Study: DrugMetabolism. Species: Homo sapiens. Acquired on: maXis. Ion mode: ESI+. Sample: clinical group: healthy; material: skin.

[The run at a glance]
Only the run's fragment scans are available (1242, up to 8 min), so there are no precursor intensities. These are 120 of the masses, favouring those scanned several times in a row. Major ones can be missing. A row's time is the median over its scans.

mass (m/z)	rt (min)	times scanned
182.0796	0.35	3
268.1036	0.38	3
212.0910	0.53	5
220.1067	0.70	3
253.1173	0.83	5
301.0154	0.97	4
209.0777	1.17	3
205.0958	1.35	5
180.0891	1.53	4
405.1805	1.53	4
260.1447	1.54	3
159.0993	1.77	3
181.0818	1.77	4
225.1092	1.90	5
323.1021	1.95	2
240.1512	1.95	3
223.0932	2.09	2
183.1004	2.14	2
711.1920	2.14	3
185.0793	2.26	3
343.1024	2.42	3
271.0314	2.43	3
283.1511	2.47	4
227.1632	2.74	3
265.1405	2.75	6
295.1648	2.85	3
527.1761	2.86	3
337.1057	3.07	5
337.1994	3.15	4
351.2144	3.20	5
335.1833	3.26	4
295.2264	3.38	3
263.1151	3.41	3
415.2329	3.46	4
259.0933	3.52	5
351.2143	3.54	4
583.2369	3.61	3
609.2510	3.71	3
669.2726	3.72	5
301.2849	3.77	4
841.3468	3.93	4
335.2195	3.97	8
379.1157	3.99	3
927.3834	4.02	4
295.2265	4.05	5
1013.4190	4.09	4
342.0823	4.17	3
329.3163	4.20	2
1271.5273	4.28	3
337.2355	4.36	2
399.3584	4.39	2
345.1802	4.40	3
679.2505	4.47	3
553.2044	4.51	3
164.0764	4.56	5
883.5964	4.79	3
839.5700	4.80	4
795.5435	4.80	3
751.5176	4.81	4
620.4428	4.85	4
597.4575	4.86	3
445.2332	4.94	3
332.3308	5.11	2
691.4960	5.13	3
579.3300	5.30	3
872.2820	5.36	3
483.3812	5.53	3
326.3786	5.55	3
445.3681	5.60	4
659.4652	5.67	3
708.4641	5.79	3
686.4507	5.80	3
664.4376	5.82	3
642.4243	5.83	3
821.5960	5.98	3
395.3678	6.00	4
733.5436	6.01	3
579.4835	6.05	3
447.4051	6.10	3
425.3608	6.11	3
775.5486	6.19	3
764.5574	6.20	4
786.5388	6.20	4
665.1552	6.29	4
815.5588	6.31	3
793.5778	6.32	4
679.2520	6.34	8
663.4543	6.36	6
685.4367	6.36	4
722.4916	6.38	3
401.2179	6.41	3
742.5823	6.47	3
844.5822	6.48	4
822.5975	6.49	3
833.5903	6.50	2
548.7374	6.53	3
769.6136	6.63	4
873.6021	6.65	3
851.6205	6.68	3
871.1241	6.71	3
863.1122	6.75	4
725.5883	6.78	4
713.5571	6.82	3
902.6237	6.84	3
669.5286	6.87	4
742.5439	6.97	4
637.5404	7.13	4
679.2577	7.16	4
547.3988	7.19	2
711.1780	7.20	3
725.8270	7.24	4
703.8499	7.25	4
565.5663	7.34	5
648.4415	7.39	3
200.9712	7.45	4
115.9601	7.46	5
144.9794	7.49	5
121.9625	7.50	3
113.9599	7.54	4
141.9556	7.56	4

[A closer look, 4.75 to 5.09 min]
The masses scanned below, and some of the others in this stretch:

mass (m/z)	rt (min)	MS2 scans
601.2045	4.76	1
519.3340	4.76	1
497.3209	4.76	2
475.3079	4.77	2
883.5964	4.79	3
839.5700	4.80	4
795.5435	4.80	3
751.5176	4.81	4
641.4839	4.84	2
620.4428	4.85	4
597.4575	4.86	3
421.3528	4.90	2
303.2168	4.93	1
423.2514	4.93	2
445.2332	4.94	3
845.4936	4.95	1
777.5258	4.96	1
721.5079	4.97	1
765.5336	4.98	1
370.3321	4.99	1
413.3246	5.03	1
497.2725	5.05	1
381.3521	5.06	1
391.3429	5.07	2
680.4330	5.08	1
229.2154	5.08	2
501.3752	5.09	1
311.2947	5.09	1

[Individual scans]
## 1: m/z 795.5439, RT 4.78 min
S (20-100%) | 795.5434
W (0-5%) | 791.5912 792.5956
Best ion formula, uncertain: C39H80NaO14+. This ion alone may not settle the call.

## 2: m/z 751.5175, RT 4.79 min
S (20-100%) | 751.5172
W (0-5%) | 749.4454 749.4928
Ion formula C37H76NaO13+; adduct and structure open. This ion alone may not settle the call.

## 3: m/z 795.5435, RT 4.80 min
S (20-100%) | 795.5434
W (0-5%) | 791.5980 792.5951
Best ion formula, uncertain: C39H80NaO14+. This ion alone may not settle the call.

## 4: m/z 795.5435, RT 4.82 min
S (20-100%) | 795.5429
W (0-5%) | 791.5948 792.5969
Best ion formula, uncertain: C39H80NaO14+. This ion alone may not settle the call.

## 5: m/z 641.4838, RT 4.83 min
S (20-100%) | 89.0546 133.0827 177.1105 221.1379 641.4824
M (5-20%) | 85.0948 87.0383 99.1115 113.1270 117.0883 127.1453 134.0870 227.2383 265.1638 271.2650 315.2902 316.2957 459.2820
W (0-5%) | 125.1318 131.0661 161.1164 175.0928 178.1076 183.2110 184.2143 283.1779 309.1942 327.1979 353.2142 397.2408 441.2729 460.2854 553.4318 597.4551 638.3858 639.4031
Best ion formula, uncertain: C33H69O11+. This scan alone may not settle the call.

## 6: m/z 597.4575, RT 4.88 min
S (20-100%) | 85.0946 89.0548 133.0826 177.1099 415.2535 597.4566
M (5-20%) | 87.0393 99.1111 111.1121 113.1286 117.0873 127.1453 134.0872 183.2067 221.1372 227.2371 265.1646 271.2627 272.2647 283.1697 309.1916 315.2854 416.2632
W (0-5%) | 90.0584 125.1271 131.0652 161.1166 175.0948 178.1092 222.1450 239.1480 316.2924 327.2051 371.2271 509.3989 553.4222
Likely formula C31H64O10 ([M+H]+, ion C31H65O10+).

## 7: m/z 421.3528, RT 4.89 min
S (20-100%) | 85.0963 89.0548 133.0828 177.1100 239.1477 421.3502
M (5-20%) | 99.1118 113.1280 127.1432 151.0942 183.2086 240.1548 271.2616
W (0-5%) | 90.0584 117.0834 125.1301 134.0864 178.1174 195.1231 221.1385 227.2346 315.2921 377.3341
Ion formula C23H49O6+; adduct and structure open. This scan alone may not settle the call.

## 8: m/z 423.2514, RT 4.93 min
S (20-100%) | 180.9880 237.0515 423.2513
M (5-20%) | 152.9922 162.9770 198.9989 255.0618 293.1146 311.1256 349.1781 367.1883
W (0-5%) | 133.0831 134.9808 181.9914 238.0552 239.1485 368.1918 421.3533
Likely dibutyl 2-dibutoxyphosphorylbutanedioate, CCCCOC(=O)CC(C(=O)OCCCC)P(=O)(OCCCC)OCCCC (C20H39O7P, [M+H]+). (p = 0.76).
Peak formulas, by exact mass: 152.9922 = C3H6O5P+; 162.9770 = C4H4O5P+; 180.9880 = C4H6O6P+; 198.9989 = C4H8O7P+; 237.0515 = C8H14O6P+; 255.0618 = C8H16O7P+; 293.1146 = C12H22O6P+; 311.1256 = C12H24O7P+; 349.1781 = C16H30O6P+ (loss of C4H10O); 367.1883 = C16H32O7P+ (loss of C4H8); 423.2513 = C20H40O7P+ (precursor)
Possible structures for C20H39O7P [M+H]+ (probability): dibutyl 2-dibutoxyphosphorylbutanedioate, CCCCOC(=O)CC(C(=O)OCCCC)P(=O)(OCCCC)OCCCC, p=0.76; something else, p=0.24

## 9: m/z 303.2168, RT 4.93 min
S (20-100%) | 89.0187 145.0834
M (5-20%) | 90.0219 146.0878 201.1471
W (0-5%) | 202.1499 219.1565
Likely formula C16H30O5 ([M+H]+, ion C16H31O5+). (p = 0.92). Class: Fatty Acyls. This scan alone may not settle the call.
Peak formulas, by exact mass: 145.0834 = C7H13O3+; 201.1471 = C11H21O3+
Possible structures for C16H30O5 [M+H]+ (probability): dibutyl 2-butoxybutanedioate, CCCCOC(=O)CC(OCCCC)C(=O)OCCCC, p=0.45; bis(2-methylpropyl) 2-(2-methylpropoxy)butanedioate, CC(C)COC(=O)CC(OCC(C)C)C(=O)OCC(C)C, p=0.13; something else, p=0.42

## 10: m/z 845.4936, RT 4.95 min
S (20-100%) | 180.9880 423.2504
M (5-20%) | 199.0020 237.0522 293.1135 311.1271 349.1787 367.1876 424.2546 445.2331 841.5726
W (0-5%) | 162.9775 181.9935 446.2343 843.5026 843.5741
Appears at about the same time as scan 8, and the two masses fit one molecule, C20H39O7P, as [M+H]+ there and [2M+H]+ here. The ion is then C40H79O14P2+.
Peak formulas, by exact mass: 180.9880 = C4H6O6P+

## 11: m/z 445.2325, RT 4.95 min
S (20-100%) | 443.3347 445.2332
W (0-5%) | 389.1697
Comes out with scan 8, and together they fit one molecule, C20H39O7P, as [M+H]+ there and [M+Na]+ here. So this ion is probably C20H39NaO7P+.

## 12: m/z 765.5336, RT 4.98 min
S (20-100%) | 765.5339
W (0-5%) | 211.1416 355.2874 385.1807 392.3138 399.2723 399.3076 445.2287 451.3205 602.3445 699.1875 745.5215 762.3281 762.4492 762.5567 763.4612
Best ion formula, uncertain: C42H79NaO8P+. This ion alone may not settle the call.

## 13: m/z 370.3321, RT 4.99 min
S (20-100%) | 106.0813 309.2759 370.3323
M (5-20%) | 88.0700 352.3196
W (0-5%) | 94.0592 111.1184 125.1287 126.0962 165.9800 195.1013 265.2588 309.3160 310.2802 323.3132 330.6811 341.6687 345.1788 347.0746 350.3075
Ion formula C22H44NO3+; adduct and structure open. This scan alone may not settle the call.

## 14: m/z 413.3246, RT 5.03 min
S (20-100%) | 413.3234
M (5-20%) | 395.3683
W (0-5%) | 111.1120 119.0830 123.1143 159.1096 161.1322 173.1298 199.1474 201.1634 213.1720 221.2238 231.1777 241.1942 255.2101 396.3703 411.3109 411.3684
Best ion formula, uncertain: C22H46NaO5+. This ion alone may not settle the call.

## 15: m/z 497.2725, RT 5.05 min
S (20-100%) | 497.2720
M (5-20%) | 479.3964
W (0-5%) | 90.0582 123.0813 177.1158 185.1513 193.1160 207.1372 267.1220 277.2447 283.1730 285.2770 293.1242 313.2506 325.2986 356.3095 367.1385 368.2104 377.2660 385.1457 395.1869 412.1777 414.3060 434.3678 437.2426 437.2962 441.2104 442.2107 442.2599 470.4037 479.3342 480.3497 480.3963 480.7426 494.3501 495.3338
Ion formula C24H42NaO9+; adduct and structure open. This ion alone may not settle the call.

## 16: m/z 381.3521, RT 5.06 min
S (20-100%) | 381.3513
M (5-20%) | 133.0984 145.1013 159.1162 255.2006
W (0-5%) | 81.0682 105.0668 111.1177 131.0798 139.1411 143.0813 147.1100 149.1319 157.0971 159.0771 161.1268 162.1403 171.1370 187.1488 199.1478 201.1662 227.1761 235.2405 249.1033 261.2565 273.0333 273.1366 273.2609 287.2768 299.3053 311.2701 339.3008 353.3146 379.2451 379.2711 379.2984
Best ion formula, uncertain: C28H45+. This scan alone may not settle the call.

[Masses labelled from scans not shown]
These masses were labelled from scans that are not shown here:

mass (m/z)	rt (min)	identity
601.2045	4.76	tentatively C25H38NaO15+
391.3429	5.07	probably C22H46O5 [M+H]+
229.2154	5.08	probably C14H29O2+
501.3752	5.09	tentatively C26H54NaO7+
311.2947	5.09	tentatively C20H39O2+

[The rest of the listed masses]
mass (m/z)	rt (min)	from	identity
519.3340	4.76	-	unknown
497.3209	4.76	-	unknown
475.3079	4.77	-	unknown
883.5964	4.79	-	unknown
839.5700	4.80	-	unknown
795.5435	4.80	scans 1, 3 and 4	tentatively C39H80NaO14+
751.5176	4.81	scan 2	probably C37H76NaO13+
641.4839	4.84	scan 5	tentatively C33H69O11+
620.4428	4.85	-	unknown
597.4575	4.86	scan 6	probably C31H64O10 [M+H]+
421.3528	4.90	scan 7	probably C23H49O6+
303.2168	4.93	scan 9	probably C16H30O5 [M+H]+
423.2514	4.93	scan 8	likely dibutyl 2-dibutoxyphosphorylbutanedioate, C20H39O7P [M+H]+, usually a lab contaminant
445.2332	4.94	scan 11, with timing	probably [M+Na]+ of the molecule that gives 423.2514 (likely dibutyl 2-dibutoxyphosphorylbutanedioate), usually a lab contaminant
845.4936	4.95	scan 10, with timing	probably [2M+H]+ of the molecule that gives 423.2514 (likely dibutyl 2-dibutoxyphosphorylbutanedioate), usually a lab contaminant
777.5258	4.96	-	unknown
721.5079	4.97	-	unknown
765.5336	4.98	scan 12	tentatively C42H79NaO8P+
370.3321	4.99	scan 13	probably C22H44NO3+
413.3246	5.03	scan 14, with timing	probably [M+Na]+ of the molecule that gives 391.3429 (C22H46O5)
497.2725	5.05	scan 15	probably C24H42NaO9+
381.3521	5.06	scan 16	tentatively C28H45+
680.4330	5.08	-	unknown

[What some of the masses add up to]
- At 4.93 min, 3 masses probably come from one molecule, likely dibutyl 2-dibutoxyphosphorylbutanedioate (C20H39O7P), usually a lab contaminant: 423.2514 [M+H]+, 445.2332 [M+Na]+ and 845.4936 [2M+H]+.
- At 5.07 min, 2 masses probably come from one molecule, C22H46O5: 391.3429 [M+H]+ and 413.3246 [M+Na]+.